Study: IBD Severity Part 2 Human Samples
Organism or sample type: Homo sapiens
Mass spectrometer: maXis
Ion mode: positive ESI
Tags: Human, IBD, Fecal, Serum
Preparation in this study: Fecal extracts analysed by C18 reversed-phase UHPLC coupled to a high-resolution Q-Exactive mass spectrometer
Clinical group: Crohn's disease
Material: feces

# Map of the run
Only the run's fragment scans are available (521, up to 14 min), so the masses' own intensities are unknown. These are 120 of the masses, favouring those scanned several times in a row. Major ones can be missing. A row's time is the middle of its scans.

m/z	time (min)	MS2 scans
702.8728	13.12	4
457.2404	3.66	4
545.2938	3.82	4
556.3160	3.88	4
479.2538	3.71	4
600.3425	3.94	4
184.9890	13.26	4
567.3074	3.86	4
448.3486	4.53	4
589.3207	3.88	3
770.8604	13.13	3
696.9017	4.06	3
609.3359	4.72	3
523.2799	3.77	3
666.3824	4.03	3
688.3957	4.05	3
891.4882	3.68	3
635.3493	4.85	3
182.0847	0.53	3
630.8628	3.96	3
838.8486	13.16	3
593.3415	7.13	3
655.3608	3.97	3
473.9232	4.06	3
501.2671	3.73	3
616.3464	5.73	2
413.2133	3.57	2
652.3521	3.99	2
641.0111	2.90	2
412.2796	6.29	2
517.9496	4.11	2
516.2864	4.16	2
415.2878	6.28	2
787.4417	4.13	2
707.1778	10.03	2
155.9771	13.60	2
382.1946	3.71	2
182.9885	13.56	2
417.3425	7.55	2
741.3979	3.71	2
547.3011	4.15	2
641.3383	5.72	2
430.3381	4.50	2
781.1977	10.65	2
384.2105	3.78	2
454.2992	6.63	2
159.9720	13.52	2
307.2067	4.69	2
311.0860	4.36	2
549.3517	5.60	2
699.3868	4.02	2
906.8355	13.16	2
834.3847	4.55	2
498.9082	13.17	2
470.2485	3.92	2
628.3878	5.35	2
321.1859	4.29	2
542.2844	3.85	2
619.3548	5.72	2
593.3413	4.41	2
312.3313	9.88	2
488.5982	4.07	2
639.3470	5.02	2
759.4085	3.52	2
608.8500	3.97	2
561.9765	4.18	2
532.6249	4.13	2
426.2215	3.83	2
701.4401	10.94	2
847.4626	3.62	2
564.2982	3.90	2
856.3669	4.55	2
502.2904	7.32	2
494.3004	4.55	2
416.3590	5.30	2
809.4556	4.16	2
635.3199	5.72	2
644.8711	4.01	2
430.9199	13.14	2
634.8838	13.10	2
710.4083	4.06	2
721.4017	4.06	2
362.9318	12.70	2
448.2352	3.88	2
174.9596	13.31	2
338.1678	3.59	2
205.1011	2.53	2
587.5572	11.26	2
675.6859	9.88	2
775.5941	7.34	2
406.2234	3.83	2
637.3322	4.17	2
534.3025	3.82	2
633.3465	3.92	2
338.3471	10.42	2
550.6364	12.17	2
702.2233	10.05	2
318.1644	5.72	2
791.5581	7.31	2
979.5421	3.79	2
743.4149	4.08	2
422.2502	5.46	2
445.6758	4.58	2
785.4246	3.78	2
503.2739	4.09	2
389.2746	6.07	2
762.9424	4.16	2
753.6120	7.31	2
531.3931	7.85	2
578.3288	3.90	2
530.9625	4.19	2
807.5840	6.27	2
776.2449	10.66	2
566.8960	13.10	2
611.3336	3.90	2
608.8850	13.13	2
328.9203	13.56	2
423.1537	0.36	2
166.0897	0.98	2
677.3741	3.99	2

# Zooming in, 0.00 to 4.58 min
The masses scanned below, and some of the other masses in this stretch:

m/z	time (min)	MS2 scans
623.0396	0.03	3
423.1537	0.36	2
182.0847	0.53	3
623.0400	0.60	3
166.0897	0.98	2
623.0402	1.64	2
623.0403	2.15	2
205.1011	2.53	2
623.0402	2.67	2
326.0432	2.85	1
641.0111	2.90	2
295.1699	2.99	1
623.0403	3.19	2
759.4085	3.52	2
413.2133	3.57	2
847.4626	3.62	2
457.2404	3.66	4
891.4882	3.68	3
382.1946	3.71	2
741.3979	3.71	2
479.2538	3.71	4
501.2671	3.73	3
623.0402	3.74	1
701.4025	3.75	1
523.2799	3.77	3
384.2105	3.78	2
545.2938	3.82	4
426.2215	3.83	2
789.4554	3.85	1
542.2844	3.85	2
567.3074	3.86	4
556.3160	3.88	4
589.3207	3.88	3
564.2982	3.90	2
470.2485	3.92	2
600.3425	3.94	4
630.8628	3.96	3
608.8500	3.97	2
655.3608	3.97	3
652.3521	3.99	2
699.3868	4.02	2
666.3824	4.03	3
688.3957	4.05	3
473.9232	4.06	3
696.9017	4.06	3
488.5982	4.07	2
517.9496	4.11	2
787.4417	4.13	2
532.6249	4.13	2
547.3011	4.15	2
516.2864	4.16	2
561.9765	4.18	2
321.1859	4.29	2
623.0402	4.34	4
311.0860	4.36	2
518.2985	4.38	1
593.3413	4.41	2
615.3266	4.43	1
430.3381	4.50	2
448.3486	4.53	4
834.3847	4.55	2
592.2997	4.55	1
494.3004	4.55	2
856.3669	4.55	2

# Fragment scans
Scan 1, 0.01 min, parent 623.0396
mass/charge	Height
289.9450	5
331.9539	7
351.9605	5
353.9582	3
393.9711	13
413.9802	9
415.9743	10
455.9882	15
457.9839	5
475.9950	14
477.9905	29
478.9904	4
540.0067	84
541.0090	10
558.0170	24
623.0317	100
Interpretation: Likely inorganic or metal-containing ion. This scan alone may not settle the call.

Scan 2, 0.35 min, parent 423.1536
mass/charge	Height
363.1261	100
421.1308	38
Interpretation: Likely formula C15H28O12 ([M+Na]+, ion C15H28NaO12+). This scan alone may not settle the call.

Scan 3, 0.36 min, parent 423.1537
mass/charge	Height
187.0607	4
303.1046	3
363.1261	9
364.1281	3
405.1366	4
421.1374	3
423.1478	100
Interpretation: Likely formula C15H28O12 ([M+Na]+, ion C15H28NaO12+). This scan alone may not settle the call.
Peak formulas, by exact mass:
- 423.1478 C15H28NaO12+ (precursor)
- 405.1366 C15H26NaO11+ (loss of H2O)
- 187.0607 C8H11O5+

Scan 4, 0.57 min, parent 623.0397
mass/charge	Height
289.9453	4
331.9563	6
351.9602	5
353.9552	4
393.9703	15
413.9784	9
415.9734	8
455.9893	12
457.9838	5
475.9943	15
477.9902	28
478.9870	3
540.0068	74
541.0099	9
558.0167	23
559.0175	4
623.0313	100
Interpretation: Likely inorganic or metal-containing ion. This scan alone may not settle the call.

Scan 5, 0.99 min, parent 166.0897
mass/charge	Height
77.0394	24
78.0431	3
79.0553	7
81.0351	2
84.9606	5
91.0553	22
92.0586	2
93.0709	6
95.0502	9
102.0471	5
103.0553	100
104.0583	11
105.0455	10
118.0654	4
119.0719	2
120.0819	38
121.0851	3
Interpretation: Tentatively Phenylalanine, NC(Cc1ccccc1)C(=O)O or a related isomer (C9H11NO2, [M+H]+).
Peak formulas, by exact mass:
- 120.0819 C8H10N+ (loss of CH2O2)
- 103.0553 C8H7+ (loss of CH5NO2)
- 95.0502 C6H7O+ (loss of C3H5NO)
- 93.0709 C7H9+ (loss of C2H3NO2)
- 91.0553 C7H7+ (loss of C2H5NO2)
- 79.0553 C6H7+ (loss of C3H5NO2)
- 77.0394 C6H5+ (loss of C3H7NO2)
Candidates for C9H11NO2 [M+H]+, with the chance of each:
- 0.36 Phenylalanine, NC(Cc1ccccc1)C(=O)O
- 0.64 something else

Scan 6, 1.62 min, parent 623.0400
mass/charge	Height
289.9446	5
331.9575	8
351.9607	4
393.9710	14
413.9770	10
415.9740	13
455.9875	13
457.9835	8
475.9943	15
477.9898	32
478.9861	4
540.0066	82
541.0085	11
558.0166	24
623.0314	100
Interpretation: Likely inorganic or metal-containing ion. This scan alone may not settle the call.

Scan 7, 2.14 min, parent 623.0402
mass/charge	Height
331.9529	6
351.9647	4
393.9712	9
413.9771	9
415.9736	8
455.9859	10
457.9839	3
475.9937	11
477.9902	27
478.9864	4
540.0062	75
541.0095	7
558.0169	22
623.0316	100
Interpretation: Likely inorganic or metal-containing ion. This scan alone may not settle the call.

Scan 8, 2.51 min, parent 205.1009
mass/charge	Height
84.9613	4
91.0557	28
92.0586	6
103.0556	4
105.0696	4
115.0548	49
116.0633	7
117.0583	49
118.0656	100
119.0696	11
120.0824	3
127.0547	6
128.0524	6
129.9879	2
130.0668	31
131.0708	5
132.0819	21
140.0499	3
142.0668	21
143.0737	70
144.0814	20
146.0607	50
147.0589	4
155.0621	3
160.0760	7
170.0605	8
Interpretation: Likely formula C11H12N2O2 ([M+H]+, ion C11H13N2O2+). Likely class: Indoles and derivatives.
Peak formulas, by exact mass:
- 170.0605 C11H8NO+ (loss of H2O + NH3)
- 160.0760 C10H10NO+ (loss of CH3NO)
- 146.0607 C9H8NO+ (loss of C2H5NO)
- 144.0814 C10H10N+ (loss of CH3NO2)
- 132.0819 C9H10N+ (loss of C2H3NO2)
- 127.0547 C10H7+ (loss of CH6N2O2)
- 118.0656 C8H8N+ (loss of C3H5NO2)
- 115.0548 C9H7+ (loss of C2H6N2O2)
- 105.0696 C8H9+
Candidates for C11H12N2O2 [M+H]+, with the chance of each:
- 0.16 Tryptophan, NC(Cc1c[nH]c2ccccc12)C(=O)O
- 0.84 something else

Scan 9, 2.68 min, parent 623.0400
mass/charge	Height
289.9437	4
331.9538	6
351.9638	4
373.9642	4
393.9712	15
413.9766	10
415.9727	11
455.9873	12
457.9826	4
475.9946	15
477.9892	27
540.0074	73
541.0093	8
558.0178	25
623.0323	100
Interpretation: Likely inorganic or metal-containing ion. This scan alone may not settle the call.

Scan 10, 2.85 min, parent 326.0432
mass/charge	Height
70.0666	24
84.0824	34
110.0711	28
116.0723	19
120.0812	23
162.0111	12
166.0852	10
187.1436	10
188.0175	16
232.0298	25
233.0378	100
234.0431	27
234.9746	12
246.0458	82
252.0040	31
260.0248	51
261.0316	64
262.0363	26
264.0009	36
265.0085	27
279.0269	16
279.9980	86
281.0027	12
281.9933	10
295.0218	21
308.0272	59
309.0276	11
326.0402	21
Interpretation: [M+H]+ of C11H11N5O3S2, probably Urothion, CSc1c(C(O)CO)sc2nc3nc(N)[nH]c(=O)c3nc12.
Peak formulas, by exact mass:
- 308.0272 C11H10N5O2S2+ (loss of H2O)
- 264.0009 C9H6N5OS2+ (loss of C2H6O2)
- 166.0852 C9H12NO2+
- 162.0111 C7H4N3S+
- 120.0812 C8H10N+
- 110.0711 C5H8N3+
- 70.0666 C4H8N+
Candidates for C11H11N5O3S2 [M+H]+, with the chance of each:
- 0.76 Urothion, CSc1c(C(O)CO)sc2nc3nc(N)[nH]c(=O)c3nc12
- 0.24 something else

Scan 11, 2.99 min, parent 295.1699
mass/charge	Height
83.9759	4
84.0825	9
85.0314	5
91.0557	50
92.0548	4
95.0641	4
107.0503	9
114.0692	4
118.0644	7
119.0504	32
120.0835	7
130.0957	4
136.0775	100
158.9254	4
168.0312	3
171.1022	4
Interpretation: Best ion formula, uncertain: C15H23N2O4+. This scan alone may not settle the call. Some main peaks are unassigned, so the spectrum may be mixed.

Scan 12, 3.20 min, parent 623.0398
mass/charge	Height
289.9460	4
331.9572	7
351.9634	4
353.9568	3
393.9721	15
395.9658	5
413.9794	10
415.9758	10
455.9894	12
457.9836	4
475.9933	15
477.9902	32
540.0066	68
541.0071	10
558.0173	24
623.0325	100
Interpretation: Likely inorganic or metal-containing ion. This scan alone may not settle the call.

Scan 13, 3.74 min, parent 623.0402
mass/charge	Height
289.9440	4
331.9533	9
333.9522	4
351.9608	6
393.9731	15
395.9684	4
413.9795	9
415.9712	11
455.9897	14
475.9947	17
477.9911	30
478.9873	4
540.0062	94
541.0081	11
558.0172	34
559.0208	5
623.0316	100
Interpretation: Likely inorganic or metal-containing ion. This scan alone may not settle the call.

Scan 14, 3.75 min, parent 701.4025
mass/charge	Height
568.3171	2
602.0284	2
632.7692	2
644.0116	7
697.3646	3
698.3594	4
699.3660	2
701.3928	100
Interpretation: Best ion formula, uncertain: C30H62NaO16+. This ion alone may not settle the call.

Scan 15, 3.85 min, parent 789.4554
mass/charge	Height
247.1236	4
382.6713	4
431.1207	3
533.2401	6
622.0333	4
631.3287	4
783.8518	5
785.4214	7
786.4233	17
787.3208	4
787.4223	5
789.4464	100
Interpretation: Best ion formula, uncertain: C34H70NaO18+. This ion alone may not settle the call.

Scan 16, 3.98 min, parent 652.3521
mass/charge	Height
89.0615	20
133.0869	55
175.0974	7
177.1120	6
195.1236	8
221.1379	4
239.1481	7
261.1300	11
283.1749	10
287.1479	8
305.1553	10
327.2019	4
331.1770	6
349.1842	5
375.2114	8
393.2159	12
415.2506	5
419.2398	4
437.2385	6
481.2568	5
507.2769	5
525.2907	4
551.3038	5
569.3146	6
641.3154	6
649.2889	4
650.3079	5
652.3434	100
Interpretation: Best ion formula, uncertain: C30H54NO14+. This spectrum alone may not be enough to confirm it.
Peak formulas, by exact mass:
- 652.3434 C30H54NO14+ (precursor)
- 569.3146 C26H49O13+ (loss of C4H5NO)
- 551.3038 C26H47O12+
- 525.2907 C24H45O12+
- 507.2769 C24H43O11+
- 481.2568 C22H41O11+
- 437.2385 C20H37O10+
- 415.2506 C18H39O10+
- 349.1842 C16H29O8+
- 287.1479 C14H23O6+
- 283.1749 C12H27O7+
- 261.1300 C12H21O6+
- 239.1481 C10H23O6+
- 221.1379 C10H21O5+
- 195.1236 C8H19O5+
- 177.1120 C8H17O4+
- 175.0974 C8H15O4+
- 133.0869 C6H13O3+

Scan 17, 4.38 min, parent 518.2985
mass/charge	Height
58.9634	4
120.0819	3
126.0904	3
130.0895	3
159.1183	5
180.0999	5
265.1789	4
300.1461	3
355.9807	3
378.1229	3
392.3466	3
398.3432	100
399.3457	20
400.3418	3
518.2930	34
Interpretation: Best ion formula, uncertain: C27H45NNaO5S+.

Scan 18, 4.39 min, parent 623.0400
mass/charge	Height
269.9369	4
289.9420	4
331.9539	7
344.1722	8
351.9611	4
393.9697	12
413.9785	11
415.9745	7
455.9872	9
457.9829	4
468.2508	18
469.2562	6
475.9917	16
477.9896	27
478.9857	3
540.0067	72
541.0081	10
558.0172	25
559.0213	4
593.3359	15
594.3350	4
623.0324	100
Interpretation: Likely inorganic or metal-containing ion. This scan alone may not settle the call.

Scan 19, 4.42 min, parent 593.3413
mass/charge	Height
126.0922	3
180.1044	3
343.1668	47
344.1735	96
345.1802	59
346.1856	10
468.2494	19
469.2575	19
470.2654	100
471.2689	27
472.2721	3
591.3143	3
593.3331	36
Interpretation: Likely formula C33H44N4O6 ([M+H]+, ion C33H45N4O6+). Likely class: Tetrapyrroles and derivatives. This scan alone may not settle the call.
Peak formulas, by exact mass:
- 593.3331 C33H45N4O6+ (precursor)
- 469.2575 C28H37O6+
- 344.1735 C22H22N3O+
Candidates for C33H44N4O6 [M+H]+, with the chance of each:
- 0.10 CCC1=C(C)C(=O)NC1CC1=NC(=Cc2[nH]c(CC3NC(=O)C(CC)C3C)c(C)c2CCC(=O)O)C(CCC(=O)O)=C1C (in silico)
- 0.03 CCC=C(C)C(Cc1[nH]c(C=C2N=C(CC3NC(=O)C(C)=C3CC)C(C)=C2CCC(=O)O)c(CCC(=O)O)c1C)NC=O
- 0.87 something else

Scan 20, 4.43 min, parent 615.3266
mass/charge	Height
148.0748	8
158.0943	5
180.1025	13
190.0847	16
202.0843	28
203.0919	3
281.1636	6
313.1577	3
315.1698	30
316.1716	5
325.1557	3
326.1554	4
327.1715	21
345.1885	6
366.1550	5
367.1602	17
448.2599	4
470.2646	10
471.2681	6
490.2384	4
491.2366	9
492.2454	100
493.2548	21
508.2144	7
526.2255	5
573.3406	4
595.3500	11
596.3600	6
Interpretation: Comes out with scan 19, and together they fit one molecule, C33H44N4O6, as [M+H]+ there and [M+Na]+ here. So this ion is probably C33H44N4NaO6+.
Peak formulas, by exact mass:
- 526.2255 C29H33N3NaO5+ (loss of C4H11NO)
- 366.1550 C22H21N3NaO+
- 180.1025 C10H14NO2+
- 148.0748 C9H10NO+
Candidates for C33H44N4O6 [M+Na]+, with the chance of each:
- 0.48 Urobilinogen, CCC1=C(C)C(Cc2[nH]c(Cc3[nH]c(CC4NC(=O)C(C)=C4CC)c(C)c3CCC(=O)O)c(CCC(=O)O)c2C)NC1=O
- 0.05 CCC1=C(C)C(Cc2[nH]c(Cc3[nH]c(CC4NC(=O)C(CC)=C4C)c(C)c3CCC(=O)O)c(CCC(=O)O)c2C)NC1=O
- 0.47 something else

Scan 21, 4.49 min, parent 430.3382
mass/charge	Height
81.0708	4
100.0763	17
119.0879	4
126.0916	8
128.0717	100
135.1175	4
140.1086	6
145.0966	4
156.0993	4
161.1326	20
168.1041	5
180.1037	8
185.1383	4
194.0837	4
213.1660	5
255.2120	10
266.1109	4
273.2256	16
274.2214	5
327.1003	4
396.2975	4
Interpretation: Likely formula C27H43NO3 ([M+H]+, ion C27H44NO3+).
Peak formulas, by exact mass:
- 255.2120 C19H27+
- 161.1326 C12H17+
- 128.0717 C6H10NO2+
- 126.0916 C7H12NO+
- 100.0763 C5H10NO+
- 81.0708 C6H9+

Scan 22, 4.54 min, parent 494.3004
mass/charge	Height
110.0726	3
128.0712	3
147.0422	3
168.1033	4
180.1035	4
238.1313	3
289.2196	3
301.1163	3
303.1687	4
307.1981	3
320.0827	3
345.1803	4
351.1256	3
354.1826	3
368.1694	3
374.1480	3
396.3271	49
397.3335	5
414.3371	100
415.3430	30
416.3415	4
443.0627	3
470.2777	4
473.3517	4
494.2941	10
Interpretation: Likely formula C27H43NO5S ([M+H]+, ion C27H44NO5S+).
Peak formulas, by exact mass:
- 494.2941 C27H44NO5S+ (precursor)
- 414.3371 C27H44NO2+ (loss of SO3)
- 396.3271 C27H42NO+ (loss of H2O4S)
- 180.1035 C7H18NO2S+

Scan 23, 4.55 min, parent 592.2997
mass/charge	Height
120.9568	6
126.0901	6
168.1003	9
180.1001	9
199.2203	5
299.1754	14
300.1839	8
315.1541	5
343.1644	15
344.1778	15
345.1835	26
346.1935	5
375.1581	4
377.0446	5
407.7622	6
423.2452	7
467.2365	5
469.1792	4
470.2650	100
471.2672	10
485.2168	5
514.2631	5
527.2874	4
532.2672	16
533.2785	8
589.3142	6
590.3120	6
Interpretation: Best ion formula, uncertain: C29H47NNaO8S+. This scan alone may not settle the call.
Peak formulas, by exact mass:
- 532.2672 C27H43NNaO6S+ (loss of C2H4O2)
- 423.2452 C25H36NaO4+
- 120.9568 C2HO4S+

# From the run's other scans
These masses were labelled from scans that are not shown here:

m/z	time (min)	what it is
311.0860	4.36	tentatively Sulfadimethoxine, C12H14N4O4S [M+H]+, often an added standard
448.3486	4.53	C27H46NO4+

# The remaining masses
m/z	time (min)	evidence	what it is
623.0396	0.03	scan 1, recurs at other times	probably an inorganic or metal-containing ion (perhaps background, or a peak's tail)
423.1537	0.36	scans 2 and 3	probably C15H28O12 [M+Na]+
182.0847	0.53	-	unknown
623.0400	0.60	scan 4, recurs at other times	probably an inorganic or metal-containing ion (perhaps background, or a peak's tail)
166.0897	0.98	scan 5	tentatively Phenylalanine or an isomer, C9H11NO2 [M+H]+
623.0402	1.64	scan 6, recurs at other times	probably an inorganic or metal-containing ion (perhaps background, or a peak's tail)
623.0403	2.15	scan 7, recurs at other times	probably an inorganic or metal-containing ion (perhaps background, or a peak's tail)
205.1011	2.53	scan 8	probably C11H12N2O2 [M+H]+
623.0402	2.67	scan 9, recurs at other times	probably an inorganic or metal-containing ion (perhaps background, or a peak's tail)
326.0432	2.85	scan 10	likely Urothion, C11H11N5O3S2 [M+H]+
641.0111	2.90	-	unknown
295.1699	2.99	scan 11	tentatively C15H23N2O4+ (the spectrum may be mixed)
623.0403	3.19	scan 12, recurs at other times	probably an inorganic or metal-containing ion (perhaps background, or a peak's tail)
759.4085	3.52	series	probably a PEG-type polymer or detergent, in a series with steps of C2H4O
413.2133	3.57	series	probably a PEG-type polymer or detergent, in a series with steps of C2H4O
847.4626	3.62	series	probably a PEG-type polymer or detergent, in a series with steps of C2H4O
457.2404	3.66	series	probably a PEG-type polymer or detergent, in a series with steps of C2H4O
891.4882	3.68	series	probably a PEG-type polymer or detergent, in a series with steps of C2H4O
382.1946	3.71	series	probably a PEG-type polymer or detergent, in a series with steps of C2H4O
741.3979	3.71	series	probably a PEG-type polymer or detergent, in a series with steps of C2H4O
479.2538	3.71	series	probably a PEG-type polymer or detergent, in a series with steps of C2H4O
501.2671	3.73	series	probably a PEG-type polymer or detergent, in a series with steps of C2H4O
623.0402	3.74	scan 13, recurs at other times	probably an inorganic or metal-containing ion (perhaps background, or a peak's tail)
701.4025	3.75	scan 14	tentatively C30H62NaO16+
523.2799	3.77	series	probably a PEG-type polymer or detergent, in a series with steps of C2H4O
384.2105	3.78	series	probably a PEG-type polymer or detergent, in a series with steps of C2H4O
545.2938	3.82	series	probably a PEG-type polymer or detergent, in a series with steps of C2H4O
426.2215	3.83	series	probably a PEG-type polymer or detergent, in a series with steps of C2H4O
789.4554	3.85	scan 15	tentatively C34H70NaO18+
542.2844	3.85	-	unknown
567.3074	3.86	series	probably a PEG-type polymer or detergent, in a series with steps of C2H4O
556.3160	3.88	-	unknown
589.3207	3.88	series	probably a PEG-type polymer or detergent, in a series with steps of C2H4O
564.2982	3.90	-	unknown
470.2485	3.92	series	probably a PEG-type polymer or detergent, in a series with steps of C2H4O
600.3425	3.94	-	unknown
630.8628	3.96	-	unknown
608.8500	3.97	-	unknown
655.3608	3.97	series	probably a PEG-type polymer or detergent, in a series with steps of C2H4O
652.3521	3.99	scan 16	tentatively C30H54NO14+
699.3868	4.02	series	probably a PEG-type polymer or detergent, in a series with steps of C2H4O
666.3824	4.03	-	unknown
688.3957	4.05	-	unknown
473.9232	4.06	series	probably a PEG-type polymer or detergent, in a series with steps of C2H4O
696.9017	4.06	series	probably a PEG-type polymer or detergent, in a series with steps of C2H4O
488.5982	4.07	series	probably a PEG-type polymer or detergent, in a series with steps of C2H4O
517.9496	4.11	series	probably a PEG-type polymer or detergent, in a series with steps of C2H4O
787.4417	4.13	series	probably a PEG-type polymer or detergent, in a series with steps of C2H4O
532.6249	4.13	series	probably a PEG-type polymer or detergent, in a series with steps of C2H4O
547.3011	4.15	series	probably a PEG-type polymer or detergent, in a series with steps of C2H4O
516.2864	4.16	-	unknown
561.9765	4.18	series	probably a PEG-type polymer or detergent, in a series with steps of C2H4O
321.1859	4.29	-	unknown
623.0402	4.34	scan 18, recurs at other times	probably an inorganic or metal-containing ion (perhaps background, or a peak's tail)
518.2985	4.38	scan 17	tentatively C27H45NNaO5S+
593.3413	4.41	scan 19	probably C33H44N4O6 [M+H]+
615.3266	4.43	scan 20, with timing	probably [M+Na]+ of the molecule that gives 593.3413 (C33H44N4O6)
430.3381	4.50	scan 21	probably C27H43NO3 [M+H]+
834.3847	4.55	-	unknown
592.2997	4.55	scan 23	tentatively C29H47NNaO8S+
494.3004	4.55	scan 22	probably C27H43NO5S [M+H]+
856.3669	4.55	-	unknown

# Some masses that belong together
- At 4.41 min, 2 masses probably come from one molecule, C33H44N4O6: 593.3413 [M+H]+ and 615.3266 [M+Na]+.